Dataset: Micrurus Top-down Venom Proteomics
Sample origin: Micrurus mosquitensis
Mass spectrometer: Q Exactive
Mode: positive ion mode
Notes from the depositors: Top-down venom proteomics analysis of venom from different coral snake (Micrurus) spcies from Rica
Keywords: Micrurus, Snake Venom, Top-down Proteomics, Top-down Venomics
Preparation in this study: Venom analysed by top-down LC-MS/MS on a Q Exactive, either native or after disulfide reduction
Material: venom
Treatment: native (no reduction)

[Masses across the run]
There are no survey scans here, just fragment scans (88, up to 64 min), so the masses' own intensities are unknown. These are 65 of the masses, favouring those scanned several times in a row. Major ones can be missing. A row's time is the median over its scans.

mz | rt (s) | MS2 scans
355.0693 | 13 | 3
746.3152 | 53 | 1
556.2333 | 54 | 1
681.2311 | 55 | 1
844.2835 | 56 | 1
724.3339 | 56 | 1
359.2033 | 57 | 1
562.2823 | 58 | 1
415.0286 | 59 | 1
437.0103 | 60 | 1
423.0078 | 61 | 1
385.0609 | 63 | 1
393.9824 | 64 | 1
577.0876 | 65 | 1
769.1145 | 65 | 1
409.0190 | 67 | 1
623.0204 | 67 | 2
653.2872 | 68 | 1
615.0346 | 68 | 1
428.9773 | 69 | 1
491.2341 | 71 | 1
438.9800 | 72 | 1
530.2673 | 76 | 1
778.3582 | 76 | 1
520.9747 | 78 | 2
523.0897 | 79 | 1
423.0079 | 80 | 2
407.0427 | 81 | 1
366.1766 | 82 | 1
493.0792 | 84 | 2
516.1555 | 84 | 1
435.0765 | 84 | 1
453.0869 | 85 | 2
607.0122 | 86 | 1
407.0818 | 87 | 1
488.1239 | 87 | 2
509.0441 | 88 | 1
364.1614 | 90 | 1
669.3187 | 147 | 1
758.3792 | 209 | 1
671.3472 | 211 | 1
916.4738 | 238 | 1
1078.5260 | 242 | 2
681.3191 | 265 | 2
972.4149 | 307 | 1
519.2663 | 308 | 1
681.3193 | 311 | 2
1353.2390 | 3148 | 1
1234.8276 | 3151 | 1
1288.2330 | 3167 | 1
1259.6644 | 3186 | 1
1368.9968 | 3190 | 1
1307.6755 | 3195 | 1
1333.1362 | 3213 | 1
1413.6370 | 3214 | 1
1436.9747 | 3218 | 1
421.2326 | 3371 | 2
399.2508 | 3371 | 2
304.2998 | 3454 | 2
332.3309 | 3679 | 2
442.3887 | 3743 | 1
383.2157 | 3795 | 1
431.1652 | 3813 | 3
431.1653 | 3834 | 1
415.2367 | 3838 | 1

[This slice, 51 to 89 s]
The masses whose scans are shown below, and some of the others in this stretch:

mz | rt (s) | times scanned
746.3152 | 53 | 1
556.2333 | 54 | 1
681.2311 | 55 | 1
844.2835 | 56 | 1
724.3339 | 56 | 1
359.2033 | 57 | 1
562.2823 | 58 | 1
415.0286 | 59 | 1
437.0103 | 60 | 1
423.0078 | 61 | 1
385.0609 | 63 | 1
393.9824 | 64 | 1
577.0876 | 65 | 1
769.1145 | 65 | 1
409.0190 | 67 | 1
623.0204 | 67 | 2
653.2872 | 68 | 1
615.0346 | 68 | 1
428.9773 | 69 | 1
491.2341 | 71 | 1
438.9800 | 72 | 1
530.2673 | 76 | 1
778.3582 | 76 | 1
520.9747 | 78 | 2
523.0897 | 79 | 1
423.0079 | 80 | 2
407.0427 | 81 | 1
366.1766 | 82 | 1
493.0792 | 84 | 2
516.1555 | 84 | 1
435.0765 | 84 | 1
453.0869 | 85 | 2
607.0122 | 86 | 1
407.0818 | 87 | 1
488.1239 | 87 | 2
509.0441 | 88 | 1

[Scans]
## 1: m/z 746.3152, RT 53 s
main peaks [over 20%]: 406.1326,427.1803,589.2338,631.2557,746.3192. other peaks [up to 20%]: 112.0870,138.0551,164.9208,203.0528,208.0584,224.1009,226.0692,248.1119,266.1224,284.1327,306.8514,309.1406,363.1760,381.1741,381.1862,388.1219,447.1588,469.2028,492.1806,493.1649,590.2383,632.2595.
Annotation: Ion formula probably C28H49N7NaO15+. This ion alone may not settle the call. Estimated probability 0.69.
Peaks: 138.0551 C7H8NO2+; 224.1009 C8H15N3NaO3+; 248.1119 C9H15N5NaO2+; 266.1224 C9H17N5NaO3+; 284.1327 C9H19N5NaO4+; 309.1406 C10H21N4O7+; 746.3192 C28H49N7NaO15+ (precursor)

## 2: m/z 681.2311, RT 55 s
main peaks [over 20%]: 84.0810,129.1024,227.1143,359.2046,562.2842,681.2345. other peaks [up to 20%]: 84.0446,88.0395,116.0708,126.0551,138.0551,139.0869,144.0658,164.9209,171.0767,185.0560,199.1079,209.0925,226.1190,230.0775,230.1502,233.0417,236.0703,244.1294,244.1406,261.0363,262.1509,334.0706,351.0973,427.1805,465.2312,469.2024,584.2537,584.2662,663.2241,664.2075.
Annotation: Small ions: 171.0767 C7H11N2O3+, 144.0658 C6H10NO3+, 139.0869 C7H11N2O+, 138.0551 C7H8NO2+, 129.1024 C6H13N2O+, 126.0551 C6H8NO2+, 116.0708 C5H10NO2+, 88.0395 C3H6NO2+, 84.0810 C5H10N+, 84.0446 C4H6NO+. Possible markers: 84.0810 (lysine or pipecolate immonium). Ranked ion formulas (unconfirmed): C23H45N4O15S2+, score 0.31. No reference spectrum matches.

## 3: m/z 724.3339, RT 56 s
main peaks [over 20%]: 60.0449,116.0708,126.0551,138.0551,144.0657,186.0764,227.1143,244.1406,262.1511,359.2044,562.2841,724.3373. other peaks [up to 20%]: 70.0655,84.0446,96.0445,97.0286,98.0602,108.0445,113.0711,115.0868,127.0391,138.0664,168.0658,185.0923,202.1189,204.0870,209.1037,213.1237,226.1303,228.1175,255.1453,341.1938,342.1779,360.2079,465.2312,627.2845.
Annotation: Likely formula C28H49N7O15 ([M+H]+, ion C28H50N7O15+). Estimated probability 0.94.
Peaks: 60.0449 C2H6NO+; 70.0655 C4H8N+; 84.0446 C4H6NO+; 96.0445 C5H6NO+; 97.0286 C5H5O2+; 98.0602 C5H8NO+; 113.0711 C5H9N2O+; 115.0868 C5H11N2O+; 116.0708 C5H10NO2+; 126.0551 C6H8NO2+; 138.0551 C7H8NO2+; 138.0664 C6H8N3O+; 144.0657 C6H10NO3+; 168.0658 C8H10NO3+; 185.0923 C8H13N2O3+; 186.0764 C8H12NO4+; 202.1189 C8H16N3O3+; 204.0870 C8H14NO5+; 209.1037 C9H13N4O2+; 227.1143 C9H15N4O3+; 244.1406 C9H18N5O3+; 255.1453 C11H19N4O3+; 262.1511 C9H20N5O4+; 341.1938 C14H25N6O4+; 342.1779 C14H24N5O5+; 359.2044 C14H27N6O5+; 562.2841 C22H40N7O10+ (loss of C6H10O5); 724.3373 C28H50N7O15+ (precursor)

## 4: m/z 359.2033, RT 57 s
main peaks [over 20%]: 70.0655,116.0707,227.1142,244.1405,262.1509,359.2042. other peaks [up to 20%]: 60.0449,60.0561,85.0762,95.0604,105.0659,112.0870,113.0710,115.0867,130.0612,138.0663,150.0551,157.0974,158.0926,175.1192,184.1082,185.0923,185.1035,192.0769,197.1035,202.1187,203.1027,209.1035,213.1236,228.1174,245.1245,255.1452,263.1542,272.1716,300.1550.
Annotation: Likely formula C14H26N6O5 ([M+H]+, ion C14H27N6O5+). Estimated probability 0.98. Likely class: Polypeptides.
Structure candidates for C14H26N6O5 [M+H]+, most likely first: Ser-Arg-Pro, NC(N)=NCCCC(NC(=O)C(N)CO)C(=O)N1CCCC1C(=O)O, p=0.48; none of these, p=0.52
Peaks: 60.0449 C2H6NO+; 70.0655 C4H8N+; 95.0604 C5H7N2+; 105.0659 C3H9N2O2+; 112.0870 C5H10N3+; 113.0710 C5H9N2O+; 115.0867 C5H11N2O+; 116.0707 C5H10NO2+; 138.0663 C6H8N3O+; 157.0974 C7H13N2O2+; 158.0926 C6H12N3O2+; 175.1192 C6H15N4O2+ (loss of C8H12N2O3); 185.0923 C8H13N2O3+ (loss of C6H14N4O2); 209.1035 C9H13N4O2+ (loss of C5H14N2O3); 227.1142 C9H15N4O3+ (loss of C5H12N2O2); 244.1405 C9H18N5O3+ (loss of C5H9NO2); 255.1452 C11H19N4O3+ (loss of C3H8N2O2); 262.1509 C9H20N5O4+ (loss of C5H7NO); 359.2042 C14H27N6O5+ (precursor)

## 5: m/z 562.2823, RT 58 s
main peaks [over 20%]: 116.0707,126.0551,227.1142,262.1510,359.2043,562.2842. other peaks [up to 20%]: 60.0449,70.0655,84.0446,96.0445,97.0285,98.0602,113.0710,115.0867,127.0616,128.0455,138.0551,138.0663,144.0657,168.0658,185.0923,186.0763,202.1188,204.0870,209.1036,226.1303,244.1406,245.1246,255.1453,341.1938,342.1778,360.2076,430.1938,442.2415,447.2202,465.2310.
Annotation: Likely formula C22H39N7O10 ([M+H]+, ion C22H40N7O10+). Estimated probability 1.00.
Structure candidates for C22H39N7O10 [M+H]+, most likely first: CC(=O)NC1C(OCC(N)C(=O)NC(CCCNC(=N)N)C(=O)N2CCCC2C(=O)O)OC(CO)C(O)C1O (in silico), p=0.18; none of these, p=0.82
Peaks: 60.0449 C2H6NO+; 70.0655 C4H8N+; 84.0446 C4H6NO+; 96.0445 C5H6NO+; 97.0285 C5H5O2+; 98.0602 C5H8NO+; 113.0710 C5H9N2O+; 115.0867 C5H11N2O+; 116.0707 C5H10NO2+; 126.0551 C6H8NO2+; 127.0616 C4H7N4O+; 128.0455 C4H6N3O2+; 138.0551 C7H8NO2+; 138.0663 C6H8N3O+; 144.0657 C6H10NO3+; 168.0658 C8H10NO3+; 185.0923 C8H13N2O3+; 186.0763 C8H12NO4+; 202.1188 C8H16N3O3+; 204.0870 C8H14NO5+; 209.1036 C9H13N4O2+; 226.1303 C9H16N5O2+; 227.1142 C9H15N4O3+; 244.1406 C9H18N5O3+; 245.1246 C9H17N4O4+; 255.1453 C11H19N4O3+; 262.1510 C9H20N5O4+; 341.1938 C14H25N6O4+; 342.1778 C14H24N5O5+; 359.2043 C14H27N6O5+; 430.1938 C17H28N5O8+ (loss of C5H12N2O2); 447.2202 C17H31N6O8+ (loss of C5H9NO2); 465.2310 C17H33N6O9+ (loss of C5H7NO); 562.2842 C22H40N7O10+ (precursor)

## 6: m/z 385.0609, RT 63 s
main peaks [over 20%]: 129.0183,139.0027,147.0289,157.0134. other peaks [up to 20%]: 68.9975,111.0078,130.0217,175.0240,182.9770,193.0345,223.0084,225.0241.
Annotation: Composition C12H17O14+; not identified further. Estimated probability 1.00. Likely class: Carboxylic acids and derivatives.
Peaks: 68.9975 C3HO2+; 111.0078 C5H3O3+; 129.0183 C5H5O4+; 147.0289 C5H7O5+; 157.0134 C6H5O5+; 175.0240 C6H7O6+

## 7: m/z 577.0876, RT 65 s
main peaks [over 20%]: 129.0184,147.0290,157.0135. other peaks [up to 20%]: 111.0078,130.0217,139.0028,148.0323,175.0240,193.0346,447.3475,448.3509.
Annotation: Formula only (level 4): ion C18H25O21+; adduct uncertain.
Peaks: 129.0184 C5H5O4+; 147.0290 C5H7O5+; 157.0135 C6H5O5+; 175.0240 C6H7O6+; 193.0346 C6H9O7+

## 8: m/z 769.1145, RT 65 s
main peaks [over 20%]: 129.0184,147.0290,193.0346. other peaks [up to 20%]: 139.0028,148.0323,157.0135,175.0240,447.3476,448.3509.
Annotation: Small ions: 157.0135 C6H5O5+, 147.0290 C5H7O5+, 129.0184 C5H5O4+. Formula: undetermined. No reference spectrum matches.

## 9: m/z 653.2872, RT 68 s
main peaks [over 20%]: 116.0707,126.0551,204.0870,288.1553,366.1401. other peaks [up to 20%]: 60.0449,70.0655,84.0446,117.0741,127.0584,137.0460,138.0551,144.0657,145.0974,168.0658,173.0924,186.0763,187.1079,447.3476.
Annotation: Likely formula C26H44N4O15 ([M+H]+, ion C26H45N4O15+). Estimated probability 0.97. Likely class: Polypeptides.
Structure candidates for C26H44N4O15 [M+H]+, most likely first: CC(=O)NC1C(OC(C)C(N)C(=O)NC(C)C(=O)N2CCCC2C(=O)O)OC(CO)C(O)C1OC1OC(CO)C(O)C(O)C1O (in silico), p=0.18; none of these, p=0.82
Peaks: 70.0655 C4H8N+; 84.0446 C4H6NO+; 116.0707 C5H10NO2+; 126.0551 C6H8NO2+; 138.0551 C7H8NO2+; 144.0657 C6H10NO3+; 145.0974 C6H13N2O2+; 168.0658 C8H10NO3+; 173.0924 C7H13N2O3+; 186.0763 C8H12NO4+; 204.0870 C8H14NO5+; 288.1553 C12H22N3O5+; 366.1401 C14H24NO10+

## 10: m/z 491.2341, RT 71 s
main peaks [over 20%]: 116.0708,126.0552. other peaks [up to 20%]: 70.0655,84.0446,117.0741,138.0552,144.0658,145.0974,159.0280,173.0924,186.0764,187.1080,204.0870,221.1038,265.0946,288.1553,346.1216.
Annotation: Likely formula C20H34N4O10 ([M+H]+, ion C20H35N4O10+). Estimated probability 1.00. Likely class: Carboxylic acids and derivatives.
Structure candidates for C20H34N4O10 [M+H]+, most likely first: CC(=O)NC1C(OC(C)C(N)C(=O)NC(C)C(=O)N2CCCC2C(=O)O)OC(CO)C(O)C1O (in silico), p=0.18; none of these, p=0.82
Peaks: 70.0655 C4H8N+; 84.0446 C4H6NO+; 116.0708 C5H10NO2+; 126.0552 C6H8NO2+; 144.0658 C6H10NO3+; 145.0974 C6H13N2O2+; 173.0924 C7H13N2O3+; 186.0764 C8H12NO4+; 204.0870 C8H14NO5+; 288.1553 C12H22N3O5+

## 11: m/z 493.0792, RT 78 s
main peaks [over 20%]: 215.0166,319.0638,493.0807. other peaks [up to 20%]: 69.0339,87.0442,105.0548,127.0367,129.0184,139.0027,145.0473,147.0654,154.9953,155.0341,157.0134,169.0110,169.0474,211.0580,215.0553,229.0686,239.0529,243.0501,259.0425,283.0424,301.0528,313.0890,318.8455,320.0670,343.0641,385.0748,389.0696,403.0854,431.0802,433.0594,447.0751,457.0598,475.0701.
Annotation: Likely formula C16H22O16 ([M+Na]+, ion C16H22NaO16+). Estimated probability 0.98. Likely class: Carboxylic acids and derivatives.
Structure candidates for C16H22O16 [M+Na]+, most likely first: O=C(O)CC(O)(CC(=O)OCC(O)C(O)COC(=O)CC(O)(CC(=O)O)C(=O)O)C(=O)O (in silico), p=0.18; O=C(O)CC(O)(CC(=O)OCC(O)C(CO)OC(=O)CC(O)(CC(=O)O)C(=O)O)C(=O)O (in silico), p=0.03; none of these, p=0.79
Peaks: 69.0339 C4H5O+; 87.0442 C4H7O2+; 129.0184 C5H5O4+; 154.9953 C4H4NaO5+; 155.0341 C7H7O4+; 157.0134 C6H5O5+; 169.0110 C5H6NaO5+; 169.0474 C6H10NaO4+; 211.0580 C8H12NaO5+; 215.0166 C6H8NaO7+; 229.0686 C8H14NaO6+; 239.0529 C9H12NaO6+; 243.0501 C10H11O7+; 283.0424 C10H12NaO8+; 301.0528 C10H14NaO9+ (loss of C6H8O7); 313.0890 C12H18NaO8+ (loss of C4H4O8); 319.0638 C10H16NaO10+ (loss of C6H6O6); 343.0641 C12H16NaO10+ (loss of C4H6O6); 389.0696 C13H18NaO12+ (loss of C3H4O4); 403.0854 C14H20NaO12+ (loss of C2H2O4); 431.0802 C15H20NaO13+ (loss of CH2O3); 433.0594 C14H18NaO14+ (loss of C2H4O2); 447.0751 C15H20NaO14+ (loss of CH2O2); 475.0701 C16H20NaO15+ (loss of H2O); 493.0807 C16H22NaO16+ (precursor)

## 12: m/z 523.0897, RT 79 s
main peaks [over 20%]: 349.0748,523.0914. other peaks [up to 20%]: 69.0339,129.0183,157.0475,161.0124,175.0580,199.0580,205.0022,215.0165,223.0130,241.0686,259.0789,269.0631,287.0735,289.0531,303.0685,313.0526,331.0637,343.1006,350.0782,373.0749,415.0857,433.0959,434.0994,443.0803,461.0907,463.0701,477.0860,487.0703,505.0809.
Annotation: Losses from the precursor: H2O to 505.0809. Ranked ion formulas (unconfirmed): C23H23O12S+, score 0.71. Top candidate: [M+H]+ of C23H22O12S. Assuming C23H23O12S+: assigned product ions: 505.0809 C23H21O11S+, 477.0860 C22H21O10S+, 463.0701 C21H19O10S+, 461.0907 C22H21O9S+, 443.0803 C22H19O8S+, 433.0959 C21H21O8S+, 415.0857 C21H19O7S+, 373.0749 C19H17O6S+, 349.0748 C17H17O6S+, 343.1006 C19H19O4S+, 331.0637 C17H15O5S+, 313.0526 C17H13O4S+, 287.0735 C16H15O3S+, 269.0631 C16H13O2S+, 259.0789 C15H15O2S+, 241.0686 C15H13OS+, 215.0165 C12H7O2S+, 199.0580 C13H11S+, 175.0580 C11H11S+. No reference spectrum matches.

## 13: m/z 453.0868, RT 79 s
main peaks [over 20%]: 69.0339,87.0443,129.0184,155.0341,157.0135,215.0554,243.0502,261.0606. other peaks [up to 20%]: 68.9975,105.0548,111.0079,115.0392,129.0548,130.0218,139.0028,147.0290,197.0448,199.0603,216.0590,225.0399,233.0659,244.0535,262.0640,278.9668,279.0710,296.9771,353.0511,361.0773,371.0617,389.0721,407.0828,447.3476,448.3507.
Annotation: Ion formula probably C16H21O15+. Estimated probability 0.81.
Peaks: 68.9975 C3HO2+; 69.0339 C4H5O+; 87.0443 C4H7O2+; 105.0548 C4H9O3+; 111.0079 C5H3O3+; 115.0392 C5H7O3+; 129.0184 C5H5O4+; 147.0290 C5H7O5+; 155.0341 C7H7O4+; 157.0135 C6H5O5+; 197.0448 C9H9O5+; 215.0554 C9H11O6+; 225.0399 C10H9O6+; 233.0659 C9H13O7+; 243.0502 C10H11O7+; 261.0606 C10H13O8+ (loss of C6H8O7); 371.0617 C15H15O11+

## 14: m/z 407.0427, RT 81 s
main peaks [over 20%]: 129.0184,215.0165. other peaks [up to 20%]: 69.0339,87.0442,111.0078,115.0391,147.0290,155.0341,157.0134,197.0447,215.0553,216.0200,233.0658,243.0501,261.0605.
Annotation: The ion is best explained as C18H15O9S+.
Peaks: 69.0339 C4H5O+; 87.0442 C4H7O2+; 129.0184 C5H5O4+; 155.0341 C7H7O4+; 197.0447 C9H9O5+; 215.0165 C12H7O2S+ (loss of C6H8O7)

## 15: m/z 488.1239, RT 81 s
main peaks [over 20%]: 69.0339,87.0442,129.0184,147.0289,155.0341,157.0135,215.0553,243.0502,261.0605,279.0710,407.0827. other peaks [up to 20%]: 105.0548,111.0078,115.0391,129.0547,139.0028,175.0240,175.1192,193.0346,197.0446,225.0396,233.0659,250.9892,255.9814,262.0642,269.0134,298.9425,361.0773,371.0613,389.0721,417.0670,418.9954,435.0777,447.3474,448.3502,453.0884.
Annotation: Appears at about the same time as scan 11, and together they fit one molecule, C16H22O16, as [M+Na]+ there and [M+NH4]+ here. The ion is then C16H26NO16+.
Peaks: 69.0339 C4H5O+; 87.0442 C4H7O2+; 105.0548 C4H9O3+; 111.0078 C5H3O3+; 115.0391 C5H7O3+; 129.0184 C5H5O4+; 129.0547 C6H9O3+; 147.0289 C5H7O5+; 155.0341 C7H7O4+; 157.0135 C6H5O5+; 175.0240 C6H7O6+; 197.0446 C9H9O5+; 215.0553 C9H11O6+; 225.0396 C10H9O6+; 233.0659 C9H13O7+; 243.0502 C10H11O7+; 261.0605 C10H13O8+; 279.0710 C10H15O9+; 371.0613 C15H15O11+; 389.0721 C15H17O12+; 407.0827 C15H19O13+; 417.0670 C16H17O13+; 435.0777 C16H19O14+ (loss of 2 H2O + NH3); 453.0884 C16H21O15+ (loss of H2O + NH3)

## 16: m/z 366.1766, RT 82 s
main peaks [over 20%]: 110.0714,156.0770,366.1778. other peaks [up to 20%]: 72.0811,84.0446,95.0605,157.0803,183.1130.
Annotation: [M+H-H2O]+ of C16H25N5O6; a weak lead is CC(C)C(NC(=O)C(N)CCC(=O)O)C(=O)NC(Cc1cnc[nH]1)C(=O)O or something close to it. Estimated probability 0.51.
Structure candidates, most likely first: CC(C)C(NC(=O)C(N)CCC(=O)O)C(=O)NC(Cc1cnc[nH]1)C(=O)O as [M+H-H2O]+, p=0.41; CC(C)C(NC(=O)C1CCC(=O)N1)C(=O)NC(Cc1cnc[nH]1)C(=O)O as [M+H]+ (in silico), p=0.06; none of these, p=0.53
Peaks: 72.0811 C4H10N+; 110.0714 C5H8N3+; 156.0770 C6H10N3O2+; 183.1130 C9H15N2O2+ (loss of C7H9N3O3); 366.1778 C16H24N5O5+ (precursor)

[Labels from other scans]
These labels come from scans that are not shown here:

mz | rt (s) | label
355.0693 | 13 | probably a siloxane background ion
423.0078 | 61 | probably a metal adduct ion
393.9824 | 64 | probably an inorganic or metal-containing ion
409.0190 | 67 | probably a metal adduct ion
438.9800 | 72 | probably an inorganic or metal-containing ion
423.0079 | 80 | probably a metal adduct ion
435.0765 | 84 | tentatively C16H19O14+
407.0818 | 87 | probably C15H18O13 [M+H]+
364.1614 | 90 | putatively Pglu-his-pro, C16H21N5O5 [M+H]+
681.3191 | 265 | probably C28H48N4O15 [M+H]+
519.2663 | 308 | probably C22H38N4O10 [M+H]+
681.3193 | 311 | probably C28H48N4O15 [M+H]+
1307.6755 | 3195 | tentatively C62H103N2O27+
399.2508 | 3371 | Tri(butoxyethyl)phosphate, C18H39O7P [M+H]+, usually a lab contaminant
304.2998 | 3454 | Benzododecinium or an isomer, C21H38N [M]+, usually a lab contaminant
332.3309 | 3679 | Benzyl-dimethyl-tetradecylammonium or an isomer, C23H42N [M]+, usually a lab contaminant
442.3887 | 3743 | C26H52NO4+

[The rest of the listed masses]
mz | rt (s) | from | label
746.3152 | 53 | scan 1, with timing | probably [M+Na]+ of the molecule that gives 724.3339 (C28H49N7O15)
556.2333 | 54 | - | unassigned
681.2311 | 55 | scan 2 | unassigned
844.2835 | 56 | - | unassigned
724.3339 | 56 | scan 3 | probably C28H49N7O15 [M+H]+
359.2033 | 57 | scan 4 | probably C14H26N6O5 [M+H]+
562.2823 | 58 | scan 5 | probably C22H39N7O10 [M+H]+
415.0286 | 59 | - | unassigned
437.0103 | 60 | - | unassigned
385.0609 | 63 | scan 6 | C12H17O14+
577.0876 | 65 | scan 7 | C18H25O21+
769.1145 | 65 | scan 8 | unassigned
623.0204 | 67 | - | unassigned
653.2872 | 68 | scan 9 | probably C26H44N4O15 [M+H]+
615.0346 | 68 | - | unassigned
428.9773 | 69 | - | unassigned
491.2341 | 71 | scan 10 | probably C20H34N4O10 [M+H]+
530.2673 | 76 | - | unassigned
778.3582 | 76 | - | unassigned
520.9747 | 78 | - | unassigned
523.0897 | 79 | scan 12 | unassigned
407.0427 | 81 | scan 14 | C18H15O9S+
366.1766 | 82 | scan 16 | tentatively CC(C)C(NC(=O)C(N)CCC(=O)O)C(=O)NC(Cc1cnc[nH]1)C(=O)O or an isomer, C16H25N5O6 [M+H-H2O]+
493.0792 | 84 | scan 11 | probably C16H22O16 [M+Na]+
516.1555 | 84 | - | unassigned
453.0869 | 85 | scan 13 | tentatively C16H21O15+
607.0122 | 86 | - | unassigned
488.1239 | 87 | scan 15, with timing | probably [M+NH4]+ of the molecule that gives 493.0792 (C16H22O16)
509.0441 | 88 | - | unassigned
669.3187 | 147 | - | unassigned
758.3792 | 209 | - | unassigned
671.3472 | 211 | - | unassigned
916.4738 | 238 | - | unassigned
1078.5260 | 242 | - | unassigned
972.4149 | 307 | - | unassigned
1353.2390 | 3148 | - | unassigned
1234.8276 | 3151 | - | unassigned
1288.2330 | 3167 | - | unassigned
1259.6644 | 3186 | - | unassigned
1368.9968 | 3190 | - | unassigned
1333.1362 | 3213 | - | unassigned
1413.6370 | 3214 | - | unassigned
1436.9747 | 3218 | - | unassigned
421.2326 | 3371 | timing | probably [M+Na]+ of the molecule that gives 399.2508 (Tri(butoxyethyl)phosphate), usually a lab contaminant
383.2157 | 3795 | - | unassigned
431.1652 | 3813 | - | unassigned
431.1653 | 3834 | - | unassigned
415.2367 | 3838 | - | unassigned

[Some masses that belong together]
- At 56 s, 2 masses probably come from one molecule, C28H49N7O15: 724.3339 [M+H]+ and 746.3152 [M+Na]+.
- At 84 s, 2 masses probably come from one molecule, C16H22O16: 493.0792 [M+Na]+ and 488.1239 [M+NH4]+.
- At 3371 s, 2 masses probably come from one molecule, Tri(butoxyethyl)phosphate (C18H39O7P), usually a lab contaminant: 399.2508 [M+H]+ and 421.2326 [M+Na]+.